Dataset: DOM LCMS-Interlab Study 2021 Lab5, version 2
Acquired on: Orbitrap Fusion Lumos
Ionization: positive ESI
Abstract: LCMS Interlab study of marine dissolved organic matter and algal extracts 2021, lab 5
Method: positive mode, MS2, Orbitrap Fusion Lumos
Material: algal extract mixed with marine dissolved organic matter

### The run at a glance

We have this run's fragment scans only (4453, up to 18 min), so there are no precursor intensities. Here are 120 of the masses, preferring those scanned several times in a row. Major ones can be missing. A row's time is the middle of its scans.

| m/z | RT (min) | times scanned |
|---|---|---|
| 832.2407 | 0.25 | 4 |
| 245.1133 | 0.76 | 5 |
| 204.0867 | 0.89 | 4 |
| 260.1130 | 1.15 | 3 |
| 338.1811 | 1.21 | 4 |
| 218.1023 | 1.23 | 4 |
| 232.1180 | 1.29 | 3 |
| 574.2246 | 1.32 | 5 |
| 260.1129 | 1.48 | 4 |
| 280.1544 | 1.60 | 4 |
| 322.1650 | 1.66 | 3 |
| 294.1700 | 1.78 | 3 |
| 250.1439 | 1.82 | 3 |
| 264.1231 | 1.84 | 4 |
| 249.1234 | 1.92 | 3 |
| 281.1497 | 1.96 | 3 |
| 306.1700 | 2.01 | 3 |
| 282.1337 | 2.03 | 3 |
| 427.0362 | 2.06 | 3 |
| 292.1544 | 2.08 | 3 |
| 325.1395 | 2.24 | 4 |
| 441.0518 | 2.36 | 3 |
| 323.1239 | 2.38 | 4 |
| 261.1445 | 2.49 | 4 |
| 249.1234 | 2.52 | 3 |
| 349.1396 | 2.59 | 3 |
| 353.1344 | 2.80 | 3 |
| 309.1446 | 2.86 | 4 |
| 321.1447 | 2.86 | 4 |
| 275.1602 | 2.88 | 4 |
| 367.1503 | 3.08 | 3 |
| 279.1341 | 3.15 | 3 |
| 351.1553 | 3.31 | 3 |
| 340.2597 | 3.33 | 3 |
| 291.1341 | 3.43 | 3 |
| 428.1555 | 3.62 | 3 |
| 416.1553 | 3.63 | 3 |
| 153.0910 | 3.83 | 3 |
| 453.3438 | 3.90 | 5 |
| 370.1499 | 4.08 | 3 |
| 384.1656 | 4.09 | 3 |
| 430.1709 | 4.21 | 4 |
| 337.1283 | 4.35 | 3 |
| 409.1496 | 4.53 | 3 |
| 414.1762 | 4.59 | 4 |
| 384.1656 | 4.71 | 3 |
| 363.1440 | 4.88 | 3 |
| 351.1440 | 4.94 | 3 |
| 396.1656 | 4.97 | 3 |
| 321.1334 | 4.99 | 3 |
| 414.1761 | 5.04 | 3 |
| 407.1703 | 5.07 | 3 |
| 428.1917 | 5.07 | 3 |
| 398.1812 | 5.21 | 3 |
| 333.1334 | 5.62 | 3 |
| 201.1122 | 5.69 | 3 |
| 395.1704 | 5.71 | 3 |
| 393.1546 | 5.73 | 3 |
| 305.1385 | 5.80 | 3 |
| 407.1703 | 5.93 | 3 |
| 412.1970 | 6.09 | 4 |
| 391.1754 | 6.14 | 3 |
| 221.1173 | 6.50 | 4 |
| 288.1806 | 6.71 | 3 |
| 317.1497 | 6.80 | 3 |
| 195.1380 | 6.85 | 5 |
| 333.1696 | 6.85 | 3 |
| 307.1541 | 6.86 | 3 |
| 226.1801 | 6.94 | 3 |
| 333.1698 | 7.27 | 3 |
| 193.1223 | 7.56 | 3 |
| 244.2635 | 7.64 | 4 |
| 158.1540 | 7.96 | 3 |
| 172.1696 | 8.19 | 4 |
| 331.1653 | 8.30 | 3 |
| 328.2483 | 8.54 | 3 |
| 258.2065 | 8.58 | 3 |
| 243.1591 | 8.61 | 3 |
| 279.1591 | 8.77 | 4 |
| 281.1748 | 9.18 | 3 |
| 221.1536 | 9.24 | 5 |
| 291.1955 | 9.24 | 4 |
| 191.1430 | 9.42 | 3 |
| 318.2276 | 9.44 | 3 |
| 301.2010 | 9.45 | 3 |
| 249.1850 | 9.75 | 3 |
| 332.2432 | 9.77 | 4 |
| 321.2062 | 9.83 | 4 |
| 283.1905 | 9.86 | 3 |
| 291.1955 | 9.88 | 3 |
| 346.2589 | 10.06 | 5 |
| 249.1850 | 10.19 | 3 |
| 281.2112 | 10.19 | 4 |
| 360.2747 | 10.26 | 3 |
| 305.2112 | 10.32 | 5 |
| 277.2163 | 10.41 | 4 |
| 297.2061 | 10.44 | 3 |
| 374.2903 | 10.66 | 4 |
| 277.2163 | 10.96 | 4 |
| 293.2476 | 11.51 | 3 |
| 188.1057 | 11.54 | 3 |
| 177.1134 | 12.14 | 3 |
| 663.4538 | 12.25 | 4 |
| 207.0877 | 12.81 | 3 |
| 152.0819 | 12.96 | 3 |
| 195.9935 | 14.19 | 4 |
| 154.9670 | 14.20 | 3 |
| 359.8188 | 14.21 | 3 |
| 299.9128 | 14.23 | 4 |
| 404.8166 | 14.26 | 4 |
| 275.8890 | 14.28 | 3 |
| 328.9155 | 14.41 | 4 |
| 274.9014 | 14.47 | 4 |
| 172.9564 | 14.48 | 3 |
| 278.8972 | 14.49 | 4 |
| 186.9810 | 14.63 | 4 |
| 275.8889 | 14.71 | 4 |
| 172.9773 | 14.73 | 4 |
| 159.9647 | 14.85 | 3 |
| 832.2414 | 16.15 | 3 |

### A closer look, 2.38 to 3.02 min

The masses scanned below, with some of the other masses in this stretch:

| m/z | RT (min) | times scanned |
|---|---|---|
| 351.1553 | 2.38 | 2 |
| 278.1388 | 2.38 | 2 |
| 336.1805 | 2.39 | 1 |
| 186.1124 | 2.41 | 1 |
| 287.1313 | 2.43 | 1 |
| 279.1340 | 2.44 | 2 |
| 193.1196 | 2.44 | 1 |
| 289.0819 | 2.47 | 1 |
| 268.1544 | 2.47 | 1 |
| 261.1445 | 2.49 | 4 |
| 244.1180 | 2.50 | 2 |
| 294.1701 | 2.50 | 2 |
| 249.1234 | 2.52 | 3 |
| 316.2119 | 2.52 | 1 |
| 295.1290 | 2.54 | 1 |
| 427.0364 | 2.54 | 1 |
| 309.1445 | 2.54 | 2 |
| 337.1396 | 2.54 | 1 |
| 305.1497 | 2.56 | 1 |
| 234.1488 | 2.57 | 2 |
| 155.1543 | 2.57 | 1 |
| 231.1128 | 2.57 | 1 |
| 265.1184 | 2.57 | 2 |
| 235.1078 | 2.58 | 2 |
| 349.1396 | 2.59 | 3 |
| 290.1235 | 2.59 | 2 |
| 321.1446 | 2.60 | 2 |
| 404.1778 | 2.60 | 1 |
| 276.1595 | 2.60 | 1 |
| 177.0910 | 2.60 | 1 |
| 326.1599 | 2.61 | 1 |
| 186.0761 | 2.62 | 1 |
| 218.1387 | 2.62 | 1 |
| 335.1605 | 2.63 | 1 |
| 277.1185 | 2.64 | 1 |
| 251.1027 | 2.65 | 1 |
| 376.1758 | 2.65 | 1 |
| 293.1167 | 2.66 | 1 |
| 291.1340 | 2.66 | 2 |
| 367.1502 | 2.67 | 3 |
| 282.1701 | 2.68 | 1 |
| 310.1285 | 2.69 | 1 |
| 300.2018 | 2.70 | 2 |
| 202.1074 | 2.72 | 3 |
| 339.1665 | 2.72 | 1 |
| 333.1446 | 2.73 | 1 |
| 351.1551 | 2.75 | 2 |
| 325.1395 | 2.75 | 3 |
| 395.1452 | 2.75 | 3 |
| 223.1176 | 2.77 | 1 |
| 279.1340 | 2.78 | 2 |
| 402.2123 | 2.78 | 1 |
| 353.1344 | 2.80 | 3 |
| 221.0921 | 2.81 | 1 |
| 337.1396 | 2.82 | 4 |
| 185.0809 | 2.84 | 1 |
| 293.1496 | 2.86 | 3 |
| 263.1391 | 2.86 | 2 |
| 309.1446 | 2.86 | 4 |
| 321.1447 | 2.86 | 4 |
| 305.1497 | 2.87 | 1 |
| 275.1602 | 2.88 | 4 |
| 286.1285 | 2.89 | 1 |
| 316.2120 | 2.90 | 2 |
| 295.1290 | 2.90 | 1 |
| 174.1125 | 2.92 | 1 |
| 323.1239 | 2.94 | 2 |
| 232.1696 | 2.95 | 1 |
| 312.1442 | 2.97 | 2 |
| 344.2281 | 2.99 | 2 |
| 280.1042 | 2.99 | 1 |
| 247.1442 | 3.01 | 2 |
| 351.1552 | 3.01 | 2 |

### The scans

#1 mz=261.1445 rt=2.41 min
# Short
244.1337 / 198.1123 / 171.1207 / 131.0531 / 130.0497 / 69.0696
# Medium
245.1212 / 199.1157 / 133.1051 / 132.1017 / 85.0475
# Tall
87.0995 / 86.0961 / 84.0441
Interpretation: [M+H]+ of C11H20N2O5; probably gamma-Glutamylleucine, CC(C)CC(NC(=O)CCC(N)C(=O)O)C(=O)O or a near isomer.
Chance of each structure for C11H20N2O5 [M+H]+:
  gamma-Glutamylleucine, CC(C)CC(NC(=O)CCC(N)C(=O)O)C(=O)O, p=31%
  Glu-Leu, CC(C)CC(NC(=O)C(N)CCC(=O)O)C(=O)O, p=4%
  gamma-Glu-Ile, CCC(C)C(NC(=O)CCC(N)C(=O)O)C(=O)O, p=4%
  not listed, p=61%
Annotated peaks:
  69.0696 C5H9+
  84.0441 C4H6NO+
  86.0961 C5H12N+
  130.0497 C5H8NO3+
  132.1017 C6H14NO2+
  198.1123 C10H16NO3+

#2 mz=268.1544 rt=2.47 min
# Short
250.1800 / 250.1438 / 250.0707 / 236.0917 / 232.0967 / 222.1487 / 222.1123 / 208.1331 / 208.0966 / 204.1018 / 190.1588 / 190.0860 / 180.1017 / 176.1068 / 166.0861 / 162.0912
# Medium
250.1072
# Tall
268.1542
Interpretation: Tentative composition C14H22NO4+.
Annotated peaks:
  162.0912 C10H12NO+
  166.0861 C9H12NO2+
  176.1068 C11H14NO+
  180.1017 C10H14NO2+
  190.0860 C11H12NO2+
  190.1588 C13H20N+
  204.1018 C12H14NO2+
  208.0966 C11H14NO3+
  208.1331 C12H18NO2+
  222.1123 C12H16NO3+
  222.1487 C13H20NO2+
  250.1438 C14H20NO3+
  268.1542 C14H22NO4+ (precursor)

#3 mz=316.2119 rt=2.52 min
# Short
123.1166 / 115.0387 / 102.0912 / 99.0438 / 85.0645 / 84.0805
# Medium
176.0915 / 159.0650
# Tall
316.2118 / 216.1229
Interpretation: [M+H]+ of C16H29NO5; best candidate, uncertain: COC(=O)CCC(=O)OCCN1C(C)(C)CC(O)CC1(C)C.
Chance of each structure for C16H29NO5 [M+H]+:
  COC(=O)CCC(=O)OCCN1C(C)(C)CC(O)CC1(C)C, p=65%
  C=C(CC(=O)OC)OOCCN1C(C)(C)CC(O)CC1(C)C, p=6%
  COC(=O)CCC(=O)OCCN1C(C)(C)CCC(O)C1(C)C, p=3%
  not listed, p=26%
Annotated peaks:
  84.0805 C5H10N+
  85.0645 C5H9O+
  99.0438 C5H7O2+
  102.0912 C5H12NO+
  115.0387 C5H7O3+
  123.1166 C9H15+
  159.0650 C7H11O4+
  176.0915 C7H14NO4+
  216.1229 C10H18NO4+
  316.2118 C16H30NO5+ (precursor)

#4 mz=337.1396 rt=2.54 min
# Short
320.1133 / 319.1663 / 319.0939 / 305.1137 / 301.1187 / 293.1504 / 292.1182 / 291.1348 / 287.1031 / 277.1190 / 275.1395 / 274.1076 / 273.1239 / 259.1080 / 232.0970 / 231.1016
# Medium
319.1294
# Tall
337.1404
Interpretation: Ion formula C16H21N2O6+; adduct and structure open.
Annotated peaks:
  231.1016 C14H15O3+
  232.0970 C13H14NO3+
  259.1080 C14H15N2O3+
  273.1239 C15H17N2O3+
  274.1076 C15H16NO4+
  275.1395 C15H19N2O3+
  287.1031 C15H15N2O4+
  292.1182 C15H18NO5+
  301.1187 C16H17N2O4+
  305.1137 C15H17N2O5+
  320.1133 C16H18NO6+
  337.1404 C16H21N2O6+ (precursor)

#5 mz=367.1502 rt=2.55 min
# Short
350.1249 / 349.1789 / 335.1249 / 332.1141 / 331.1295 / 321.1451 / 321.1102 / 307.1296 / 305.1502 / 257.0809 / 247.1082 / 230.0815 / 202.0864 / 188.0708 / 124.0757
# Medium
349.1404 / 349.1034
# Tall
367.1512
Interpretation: C17H23N2O7+; most likely C17H22N2O7 as [M+H]+. No structure assigned.

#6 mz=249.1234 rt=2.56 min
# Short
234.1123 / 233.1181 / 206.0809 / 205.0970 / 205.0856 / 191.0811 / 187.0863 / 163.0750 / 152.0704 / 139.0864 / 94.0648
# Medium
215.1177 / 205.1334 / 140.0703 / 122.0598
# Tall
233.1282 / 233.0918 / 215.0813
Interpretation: Tentative composition C13H17N2O3+. Possibly formed in the source.
Annotated peaks:
  94.0648 C6H8N+
  122.0598 C7H8NO+
  139.0864 C7H11N2O+
  140.0703 C7H10NO2+
  152.0704 C8H10NO2+
  163.0750 C10H11O2+
  187.0863 C11H11N2O+
  191.0811 C10H11N2O2+
  205.0856 C12H13O3+
  205.0970 C11H13N2O2+
  205.1334 C12H17N2O+
  206.0809 C11H12NO3+
  215.0813 C12H11N2O2+
  233.0918 C12H13N2O3+

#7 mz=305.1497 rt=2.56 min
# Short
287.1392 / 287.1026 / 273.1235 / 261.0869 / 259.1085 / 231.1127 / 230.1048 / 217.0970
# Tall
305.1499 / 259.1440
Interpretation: Ion formula C16H21N2O4+; adduct and structure open.
Annotated peaks:
  217.0970 C12H13N2O2+
  231.1127 C13H15N2O2+
  259.1440 C15H19N2O2+
  261.0869 C13H13N2O4+
  273.1235 C15H17N2O3+
  287.1392 C16H19N2O3+
  305.1499 C16H21N2O4+ (precursor)

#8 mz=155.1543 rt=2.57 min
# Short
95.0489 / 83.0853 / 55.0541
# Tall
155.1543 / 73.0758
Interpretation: Ion formula C9H19N2+; adduct and structure open.
Annotated peaks:
  55.0541 C4H7+
  73.0758 C3H9N2+
  83.0853 C6H11+
  155.1543 C9H19N2+ (precursor)

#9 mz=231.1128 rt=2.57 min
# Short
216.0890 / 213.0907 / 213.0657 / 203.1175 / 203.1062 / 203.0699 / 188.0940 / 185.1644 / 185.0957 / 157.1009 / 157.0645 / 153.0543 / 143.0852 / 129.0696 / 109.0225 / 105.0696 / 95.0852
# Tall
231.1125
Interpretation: Ion formula C13H15N2O2+; adduct and structure open.
Annotated peaks:
  95.0852 C7H11+
  105.0696 C8H9+
  129.0696 C10H9+
  143.0852 C11H11+
  157.0645 C11H9O+
  157.1009 C12H13+
  188.0940 C11H12N2O+•
  203.1175 C12H15N2O+
  216.0890 C12H12N2O2+•
  231.1125 C13H15N2O2+ (precursor)

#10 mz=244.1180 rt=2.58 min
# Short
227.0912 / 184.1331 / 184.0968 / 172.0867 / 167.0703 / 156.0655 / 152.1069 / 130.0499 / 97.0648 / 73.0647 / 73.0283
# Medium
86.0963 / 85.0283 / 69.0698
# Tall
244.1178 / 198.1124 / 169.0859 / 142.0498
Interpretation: Elutes with scan 1, and the two masses fit one molecule, C11H20N2O5, as [M+H]+ there and [M+H-NH3]+ here. So this ion is probably C11H18NO5+.
Chance of each structure for C11H17NO5 [M+H]+:
  CC(C)CC(C(=O)O)N1CC(C(=O)O)CC1=O, p=37%
  CCC(C)C(C(=O)O)N1CC(C(=O)O)CC1=O, p=5%
  not listed, p=58%
Annotated peaks:
  69.0698 C5H9+
  73.0283 C3H5O2+
  73.0647 C4H9O+
  85.0283 C4H5O2+
  86.0963 C5H12N+
  97.0648 C6H9O+
  130.0499 C5H8NO3+
  142.0498 C6H8NO3+
  152.1069 C9H14NO+
  156.0655 C7H10NO3+
  167.0703 C9H11O3+
  169.0859 C9H13O3+
  184.0968 C9H14NO3+
  198.1124 C10H16NO3+
  227.0912 C11H15O5+
  244.1178 C11H18NO5+ (precursor)

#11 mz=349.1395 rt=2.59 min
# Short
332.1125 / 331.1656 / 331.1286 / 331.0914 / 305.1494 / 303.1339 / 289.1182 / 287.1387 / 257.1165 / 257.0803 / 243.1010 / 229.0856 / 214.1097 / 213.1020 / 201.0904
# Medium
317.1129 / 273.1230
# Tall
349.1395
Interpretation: Comes out with scan 5, and the two masses fit one molecule, C17H22N2O7, as [M+H]+ there and [M+H-H2O]+ here. So this ion is probably C17H21N2O6+.
Annotated peaks:
  201.0904 C13H13O2+
  213.1020 C13H13N2O+
  214.1097 C13H14N2O+•
  229.0856 C14H13O3+
  243.1010 C15H15O3+
  257.0803 C15H13O4+
  257.1165 C16H17O3+
  273.1230 C15H17N2O3+
  287.1387 C16H19N2O3+
  289.1182 C15H17N2O4+
  303.1339 C16H19N2O4+
  305.1494 C16H21N2O4+
  317.1129 C16H17N2O5+
  331.1286 C17H19N2O5+
  332.1125 C17H18NO6+
  349.1395 C17H21N2O6+ (precursor)

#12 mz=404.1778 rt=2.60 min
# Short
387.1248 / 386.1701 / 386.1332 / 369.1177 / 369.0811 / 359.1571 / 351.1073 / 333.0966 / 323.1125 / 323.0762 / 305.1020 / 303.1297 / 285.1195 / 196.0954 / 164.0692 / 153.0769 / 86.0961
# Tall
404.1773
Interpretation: Low-mass fragments fit 153.0769 C6H9N4O+, 86.0961 C5H12N+. Commonly read as 86.0961 (leucine or isoleucine immonium), though other structures fit.

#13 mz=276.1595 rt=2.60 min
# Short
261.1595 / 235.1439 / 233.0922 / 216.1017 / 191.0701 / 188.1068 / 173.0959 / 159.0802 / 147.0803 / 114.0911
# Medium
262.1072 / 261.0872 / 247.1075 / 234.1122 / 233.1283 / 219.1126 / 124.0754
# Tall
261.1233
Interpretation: Ion formula C16H22NO3+; adduct and structure open. A better scan would help confirm this. Much of the strong signal is not assigned to this ion.

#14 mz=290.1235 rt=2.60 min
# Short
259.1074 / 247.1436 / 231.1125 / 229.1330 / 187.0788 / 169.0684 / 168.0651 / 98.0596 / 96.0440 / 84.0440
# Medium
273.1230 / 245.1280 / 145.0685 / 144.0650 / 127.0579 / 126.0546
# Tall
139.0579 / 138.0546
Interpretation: Tentative composition C12H20NO7+.

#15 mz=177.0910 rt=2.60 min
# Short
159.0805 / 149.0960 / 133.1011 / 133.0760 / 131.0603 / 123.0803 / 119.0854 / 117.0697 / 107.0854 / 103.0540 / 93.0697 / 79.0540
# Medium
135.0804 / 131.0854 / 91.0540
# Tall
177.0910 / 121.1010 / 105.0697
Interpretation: Ion formula C11H13O2+; adduct and structure open. Possibly formed in the source.
Annotated peaks:
  79.0540 C6H7+
  91.0540 C7H7+
  93.0697 C7H9+
  103.0540 C8H7+
  105.0697 C8H9+
  107.0854 C8H11+
  117.0697 C9H9+
  119.0854 C9H11+
  121.1010 C9H13+
  123.0803 C8H11O+
  131.0854 C10H11+
  133.1011 C10H13+
  135.0804 C9H11O+
  149.0960 C10H13O+
  159.0805 C11H11O+
  177.0910 C11H13O2+ (precursor)

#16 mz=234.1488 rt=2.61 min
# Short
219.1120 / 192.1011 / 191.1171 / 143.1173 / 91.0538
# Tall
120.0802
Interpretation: Ion formula C14H20NO2+; adduct and structure open.
Annotated peaks:
  91.0538 C7H7+
  120.0802 C8H10N+
  192.1011 C11H14NO2+

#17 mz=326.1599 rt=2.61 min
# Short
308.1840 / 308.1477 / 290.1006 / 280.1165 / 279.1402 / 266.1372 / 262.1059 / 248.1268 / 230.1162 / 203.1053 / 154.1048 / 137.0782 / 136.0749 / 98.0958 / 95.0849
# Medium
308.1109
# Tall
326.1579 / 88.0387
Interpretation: C16H24NO6+; most likely C16H23NO6 as [M+H]+. No structure assigned.

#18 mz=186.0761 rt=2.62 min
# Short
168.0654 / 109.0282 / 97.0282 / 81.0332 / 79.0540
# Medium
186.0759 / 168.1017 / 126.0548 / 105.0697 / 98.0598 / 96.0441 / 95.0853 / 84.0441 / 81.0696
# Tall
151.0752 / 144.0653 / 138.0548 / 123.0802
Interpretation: C8H12NO4+; most likely C8H15NO6 as [M+H-2H2O]+. No structure assigned.
Annotated peaks:
  79.0540 C6H7+
  81.0332 C5H5O+
  81.0696 C6H9+
  84.0441 C4H6NO+
  95.0853 C7H11+
  96.0441 C5H6NO+
  97.0282 C5H5O2+
  98.0598 C5H8NO+
  109.0282 C6H5O2+
  126.0548 C6H8NO2+
  138.0548 C7H8NO2+
  144.0653 C6H10NO3+
  168.0654 C8H10NO3+
  186.0759 C8H12NO4+ (precursor)

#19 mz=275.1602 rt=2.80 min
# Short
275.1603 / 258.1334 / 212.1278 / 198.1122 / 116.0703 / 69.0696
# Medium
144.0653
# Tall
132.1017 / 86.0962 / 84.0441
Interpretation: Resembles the [M+H]+ spectrum of gamma-Glutamylleucine (CC(C)CC(NC(=O)CCC(N)C(=O)O)C(=O)O, m/z 261.1445); the precursor differs by +CH2. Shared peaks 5, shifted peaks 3. So [M+H]+ of C12H22N2O5. Most simply one more CH2 (methylated form or homolog), position undetermined.
Annotated peaks:
  84.0441 C4H6NO+
  86.0962 C5H12N+
  116.0703 C5H10NO2+
  132.1017 C6H14NO2+
  144.0653 C6H10NO3+
  198.1122 C10H16NO3+
  212.1278 C11H18NO3+
  258.1334 C12H20NO5+
  275.1603 C12H23N2O5+ (precursor)

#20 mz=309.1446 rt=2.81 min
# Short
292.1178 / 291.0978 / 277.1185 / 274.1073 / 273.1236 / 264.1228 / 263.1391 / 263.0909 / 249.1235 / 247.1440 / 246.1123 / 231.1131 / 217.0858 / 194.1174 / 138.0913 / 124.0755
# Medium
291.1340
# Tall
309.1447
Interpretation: Ion formula C15H21N2O5+; adduct and structure open.
Annotated peaks:
  124.0755 C7H10NO+
  138.0913 C8H12NO+
  194.1174 C11H16NO2+
  217.0858 C13H13O3+
  231.1131 C13H15N2O2+
  246.1123 C14H16NO3+
  247.1440 C14H19N2O2+
  249.1235 C13H17N2O3+
  263.0909 C14H15O5+
  263.1391 C14H19N2O3+
  264.1228 C14H18NO4+
  273.1236 C15H17N2O3+
  274.1073 C15H16NO4+
  277.1185 C14H17N2O4+
  291.1340 C15H19N2O4+
  292.1178 C15H18NO5+
  309.1447 C15H21N2O5+ (precursor)

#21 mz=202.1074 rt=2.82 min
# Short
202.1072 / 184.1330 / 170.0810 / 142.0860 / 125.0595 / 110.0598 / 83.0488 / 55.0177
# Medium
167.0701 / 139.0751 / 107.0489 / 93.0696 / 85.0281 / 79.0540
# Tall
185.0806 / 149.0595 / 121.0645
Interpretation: Ion formula C9H16NO4+; adduct and structure open.
Annotated peaks:
  55.0177 C3H3O+
  79.0540 C6H7+
  83.0488 C5H7O+
  85.0281 C4H5O2+
  93.0696 C7H9+
  107.0489 C7H7O+
  121.0645 C8H9O+
  125.0595 C7H9O2+
  139.0751 C8H11O2+
  149.0595 C9H9O2+
  167.0701 C9H11O3+
  170.0810 C8H12NO3+
  185.0806 C9H13O4+
  202.1072 C9H16NO4+ (precursor)

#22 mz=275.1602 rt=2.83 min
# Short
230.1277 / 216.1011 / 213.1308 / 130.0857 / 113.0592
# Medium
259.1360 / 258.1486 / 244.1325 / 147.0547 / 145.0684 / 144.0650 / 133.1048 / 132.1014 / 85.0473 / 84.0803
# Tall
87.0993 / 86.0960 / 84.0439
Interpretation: C12H23N2O5+; most likely C12H22N2O5 as [M+H]+. No structure assigned.
Annotated peaks:
  84.0439 C4H6NO+
  84.0803 C5H10N+
  86.0960 C5H12N+
  113.0592 C6H9O2+
  130.0857 C6H12NO2+
  132.1014 C6H14NO2+
  144.0650 C6H10NO3+
  147.0547 C8H7N2O+

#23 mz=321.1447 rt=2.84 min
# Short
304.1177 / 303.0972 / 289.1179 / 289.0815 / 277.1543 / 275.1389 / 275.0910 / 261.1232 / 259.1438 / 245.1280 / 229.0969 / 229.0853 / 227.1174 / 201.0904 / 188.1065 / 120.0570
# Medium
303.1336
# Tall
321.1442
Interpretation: Ion formula C16H21N2O5+; adduct and structure open.
Annotated peaks:
  188.1065 C12H14NO+
  201.0904 C13H13O2+
  227.1174 C14H15N2O+
  229.0853 C14H13O3+
  229.0969 C13H13N2O2+
  245.1280 C14H17N2O2+
  259.1438 C15H19N2O2+
  261.1232 C14H17N2O3+
  275.0910 C15H15O5+
  275.1389 C15H19N2O3+
  277.1543 C15H21N2O3+
  289.1179 C15H17N2O4+
  303.1336 C16H19N2O4+
  304.1177 C16H18NO5+
  321.1442 C16H21N2O5+ (precursor)

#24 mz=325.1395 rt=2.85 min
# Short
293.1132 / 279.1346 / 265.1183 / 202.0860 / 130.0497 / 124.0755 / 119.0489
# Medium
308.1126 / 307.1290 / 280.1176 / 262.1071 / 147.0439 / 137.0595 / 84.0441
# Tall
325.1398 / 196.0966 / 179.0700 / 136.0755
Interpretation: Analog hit: Glutamyltyrosine | NC(CCC(O)=NC(Cc1ccc(O)cc1)C(=O)O)C(=O)O | [M+H]+ | delta +14.0157 | +CH2. 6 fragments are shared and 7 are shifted. That gives C15H20N2O6 ([M+H]+). The formula is firmer than the structure.
Annotated peaks:
  84.0441 C4H6NO+
  119.0489 C8H7O+
  130.0497 C5H8NO3+
  136.0755 C8H10NO+
  137.0595 C8H9O2+
  147.0439 C9H7O2+
  179.0700 C10H11O3+
  196.0966 C10H14NO3+
  202.0860 C12H12NO2+
  262.1071 C14H16NO4+
  293.1132 C14H17N2O5+
  307.1290 C15H19N2O5+
  308.1126 C15H18NO6+
  325.1398 C15H21N2O6+ (precursor)

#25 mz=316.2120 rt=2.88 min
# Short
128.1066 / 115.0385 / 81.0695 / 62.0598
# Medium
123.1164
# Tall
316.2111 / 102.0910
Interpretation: C16H30NO5+; most likely C16H29NO5 as [M+H]+. No structure assigned.
Chance of each structure for C16H29NO5 [M+H]+:
  COC(=O)CCC(=O)OCCN1C(C)(C)CC(O)CC1(C)C, p=11%
  CC1(C)CC(OC(=O)CCCC(=O)O)CC(C)(C)N1CCO (in silico), p=3%
  COC(=O)CCC(=O)OC1CC(C)(C)N(CCO)C(C)(C)C1 (in silico), p=3%
  not listed, p=83%
Annotated peaks:
  62.0598 C2H8NO+
  81.0695 C6H9+
  102.0910 C5H12NO+
  115.0385 C5H7O3+
  123.1164 C9H15+
  128.1066 C7H14NO+
  316.2111 C16H30NO5+ (precursor)

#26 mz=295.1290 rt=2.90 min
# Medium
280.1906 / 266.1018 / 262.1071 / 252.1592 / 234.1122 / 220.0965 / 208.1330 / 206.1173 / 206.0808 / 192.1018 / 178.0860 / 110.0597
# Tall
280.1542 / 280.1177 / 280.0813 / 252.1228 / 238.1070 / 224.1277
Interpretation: C14H19N2O5+; most likely C14H18N2O5 as [M+H]+. No structure assigned.
Annotated peaks:
  110.0597 C6H8NO+
  178.0860 C10H12NO2+
  192.1018 C11H14NO2+
  206.0808 C11H12NO3+
  206.1173 C12H16NO2+
  208.1330 C12H18NO2+
  220.0965 C12H14NO3+
  224.1277 C12H18NO3+
  234.1122 C13H16NO3+
  238.1070 C12H16NO4+
  252.1228 C13H18NO4+
  266.1018 C13H16NO5+

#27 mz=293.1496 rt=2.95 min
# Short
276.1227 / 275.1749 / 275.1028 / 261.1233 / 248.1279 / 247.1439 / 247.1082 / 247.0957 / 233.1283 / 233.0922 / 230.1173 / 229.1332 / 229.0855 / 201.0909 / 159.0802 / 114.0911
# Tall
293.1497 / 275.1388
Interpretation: Ion formula C15H21N2O4+; adduct and structure open.
Annotated peaks:
  114.0911 C6H12NO+
  159.0802 C11H11O+
  201.0909 C13H13O2+
  229.0855 C14H13O3+
  229.1332 C14H17N2O+
  230.1173 C14H16NO2+
  233.0922 C12H13N2O3+
  233.1283 C13H17N2O2+
  247.0957 C14H15O4+
  247.1082 C13H15N2O3+
  247.1439 C14H19N2O2+
  248.1279 C14H18NO3+
  261.1233 C14H17N2O3+
  275.1388 C15H19N2O3+
  276.1227 C15H18NO4+
  293.1497 C15H21N2O4+ (precursor)

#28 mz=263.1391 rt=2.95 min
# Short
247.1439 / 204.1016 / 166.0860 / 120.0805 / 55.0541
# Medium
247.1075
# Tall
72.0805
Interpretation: C14H19N2O3+; most likely C14H18N2O3 as [M+H]+. No structure assigned.
Annotated peaks:
  55.0541 C4H7+
  72.0805 C4H10N+
  120.0805 C8H10N+
  166.0860 C9H12NO2+
  204.1016 C12H14NO2+
  247.1075 C13H15N2O3+

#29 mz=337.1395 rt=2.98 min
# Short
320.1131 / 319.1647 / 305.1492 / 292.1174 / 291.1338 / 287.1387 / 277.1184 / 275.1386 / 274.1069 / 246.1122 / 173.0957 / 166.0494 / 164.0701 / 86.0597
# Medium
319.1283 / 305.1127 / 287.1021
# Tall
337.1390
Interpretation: Ion formula C16H21N2O6+; adduct and structure open.
Annotated peaks:
  86.0597 C4H8NO+
  164.0701 C9H10NO2+
  166.0494 C8H8NO3+
  173.0957 C12H13O+
  246.1122 C14H16NO3+
  274.1069 C15H16NO4+
  275.1386 C15H19N2O3+
  277.1184 C14H17N2O4+
  287.1021 C15H15N2O4+
  291.1338 C15H19N2O4+
  292.1174 C15H18NO5+
  305.1127 C15H17N2O5+
  319.1283 C16H19N2O5+
  320.1131 C16H18NO6+
  337.1390 C16H21N2O6+ (precursor)

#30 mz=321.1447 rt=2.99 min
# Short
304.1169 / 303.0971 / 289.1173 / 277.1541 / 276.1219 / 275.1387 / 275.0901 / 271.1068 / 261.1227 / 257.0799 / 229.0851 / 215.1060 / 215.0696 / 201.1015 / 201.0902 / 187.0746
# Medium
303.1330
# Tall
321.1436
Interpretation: Ion formula C16H21N2O5+; adduct and structure open.
Annotated peaks:
  187.0746 C12H11O2+
  201.0902 C13H13O2+
  201.1015 C12H13N2O+
  215.0696 C13H11O3+
  215.1060 C14H15O2+
  229.0851 C14H13O3+
  257.0799 C15H13O4+
  261.1227 C14H17N2O3+
  271.1068 C15H15N2O3+
  275.0901 C15H15O5+
  275.1387 C15H19N2O3+
  276.1219 C15H18NO4+
  277.1541 C15H21N2O3+
  289.1173 C15H17N2O4+
  303.1330 C16H19N2O4+
  304.1169 C16H18NO5+
  321.1436 C16H21N2O5+ (precursor)

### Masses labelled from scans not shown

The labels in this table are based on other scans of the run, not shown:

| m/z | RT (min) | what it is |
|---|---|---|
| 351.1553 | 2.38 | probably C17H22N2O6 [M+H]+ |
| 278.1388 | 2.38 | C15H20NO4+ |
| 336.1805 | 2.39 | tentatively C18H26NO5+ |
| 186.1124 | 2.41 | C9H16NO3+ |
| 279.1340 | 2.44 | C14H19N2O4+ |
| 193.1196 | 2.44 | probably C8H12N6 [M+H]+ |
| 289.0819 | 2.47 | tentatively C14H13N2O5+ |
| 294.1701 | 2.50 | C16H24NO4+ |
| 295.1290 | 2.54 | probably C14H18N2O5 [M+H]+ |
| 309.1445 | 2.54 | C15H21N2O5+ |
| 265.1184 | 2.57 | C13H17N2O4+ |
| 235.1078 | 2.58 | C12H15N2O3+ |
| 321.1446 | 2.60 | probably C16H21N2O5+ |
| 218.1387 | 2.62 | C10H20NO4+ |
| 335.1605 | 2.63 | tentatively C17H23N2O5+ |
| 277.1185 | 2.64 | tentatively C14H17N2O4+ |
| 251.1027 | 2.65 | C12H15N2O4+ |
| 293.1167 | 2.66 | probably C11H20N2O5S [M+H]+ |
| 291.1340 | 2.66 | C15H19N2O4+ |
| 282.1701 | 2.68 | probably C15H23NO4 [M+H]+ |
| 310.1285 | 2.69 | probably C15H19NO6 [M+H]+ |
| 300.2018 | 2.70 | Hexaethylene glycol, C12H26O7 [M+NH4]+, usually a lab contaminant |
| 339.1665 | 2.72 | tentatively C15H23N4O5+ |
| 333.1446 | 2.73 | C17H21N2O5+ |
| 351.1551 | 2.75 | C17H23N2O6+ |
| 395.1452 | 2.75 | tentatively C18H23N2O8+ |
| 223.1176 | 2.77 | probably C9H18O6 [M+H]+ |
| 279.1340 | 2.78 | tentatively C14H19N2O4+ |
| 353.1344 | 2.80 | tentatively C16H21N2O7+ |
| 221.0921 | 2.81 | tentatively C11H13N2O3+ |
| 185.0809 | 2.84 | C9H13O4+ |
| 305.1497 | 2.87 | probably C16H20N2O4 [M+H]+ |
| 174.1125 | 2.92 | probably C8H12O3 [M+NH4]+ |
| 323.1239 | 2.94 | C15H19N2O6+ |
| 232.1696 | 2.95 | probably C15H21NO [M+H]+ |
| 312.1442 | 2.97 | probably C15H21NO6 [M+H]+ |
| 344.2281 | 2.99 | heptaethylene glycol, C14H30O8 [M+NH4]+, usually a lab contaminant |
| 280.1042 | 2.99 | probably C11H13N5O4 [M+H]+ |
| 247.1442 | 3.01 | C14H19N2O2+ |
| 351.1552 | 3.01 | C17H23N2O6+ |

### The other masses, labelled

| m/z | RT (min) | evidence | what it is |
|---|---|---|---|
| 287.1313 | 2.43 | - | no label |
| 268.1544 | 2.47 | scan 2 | tentatively C14H22NO4+ |
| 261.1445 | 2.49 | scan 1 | likely gamma-Glutamylleucine or an isomer, C11H20N2O5 [M+H]+ |
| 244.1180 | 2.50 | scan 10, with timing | probably [M+H-NH3]+ of the molecule that gives 261.1445 (likely gamma-Glutamylleucine or an isomer) |
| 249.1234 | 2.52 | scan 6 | tentatively C13H17N2O3+ |
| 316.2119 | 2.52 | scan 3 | tentatively COC(=O)CCC(=O)OCCN1C(C)(C)CC(O)CC1(C)C, C16H29NO5 [M+H]+, usually a lab contaminant |
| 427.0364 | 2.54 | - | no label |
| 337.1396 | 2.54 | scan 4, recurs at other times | C16H21N2O6+ (perhaps background, or a peak's tail) |
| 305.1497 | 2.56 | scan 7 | C16H21N2O4+ |
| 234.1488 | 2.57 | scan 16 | C14H20NO2+ |
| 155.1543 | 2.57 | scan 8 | C9H19N2+ |
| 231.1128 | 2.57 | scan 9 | C13H15N2O2+ |
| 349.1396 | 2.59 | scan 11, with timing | probably [M+H-H2O]+ of the molecule that gives 367.1502 (C17H22N2O7) |
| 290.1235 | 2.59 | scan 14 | tentatively C12H20NO7+ |
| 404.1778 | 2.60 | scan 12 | no label |
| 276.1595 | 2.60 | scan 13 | probably C16H22NO3+ (the spectrum may be mixed) |
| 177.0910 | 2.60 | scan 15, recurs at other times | C11H13O2+ (perhaps background, or a peak's tail) |
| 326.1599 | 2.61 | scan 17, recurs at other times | probably C16H23NO6 [M+H]+ (perhaps background, or a peak's tail) |
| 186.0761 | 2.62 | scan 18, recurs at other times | probably C8H15NO6 [M+H-2H2O]+ (perhaps background, or a peak's tail) |
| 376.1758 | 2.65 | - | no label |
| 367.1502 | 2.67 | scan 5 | probably C17H22N2O7 [M+H]+ |
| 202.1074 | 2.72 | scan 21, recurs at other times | C9H16NO4+ (perhaps background, or a peak's tail) |
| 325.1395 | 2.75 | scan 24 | probably C15H20N2O6 [M+H]+ |
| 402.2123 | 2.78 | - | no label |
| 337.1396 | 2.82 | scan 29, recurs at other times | C16H21N2O6+ (perhaps background, or a peak's tail) |
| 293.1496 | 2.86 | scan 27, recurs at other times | C15H21N2O4+ (perhaps background, or a peak's tail) |
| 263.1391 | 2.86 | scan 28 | probably C14H18N2O3 [M+H]+ |
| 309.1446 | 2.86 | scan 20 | C15H21N2O5+ |
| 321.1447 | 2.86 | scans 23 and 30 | C16H21N2O5+ |
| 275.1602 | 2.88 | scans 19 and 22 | probably C12H22N2O5 [M+H]+ |
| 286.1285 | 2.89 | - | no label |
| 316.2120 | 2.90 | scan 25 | probably C16H29NO5 [M+H]+ |
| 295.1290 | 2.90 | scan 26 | probably C14H18N2O5 [M+H]+ |

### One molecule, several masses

- At 2.49 min, 2 masses probably come from one molecule, likely gamma-Glutamylleucine or an isomer (C11H20N2O5): 261.1445 [M+H]+ and 244.1180 [M+H-NH3]+.
- At 2.67 min, 2 masses probably come from one molecule, C17H22N2O7: 367.1502 [M+H]+ and 349.1396 [M+H-H2O]+.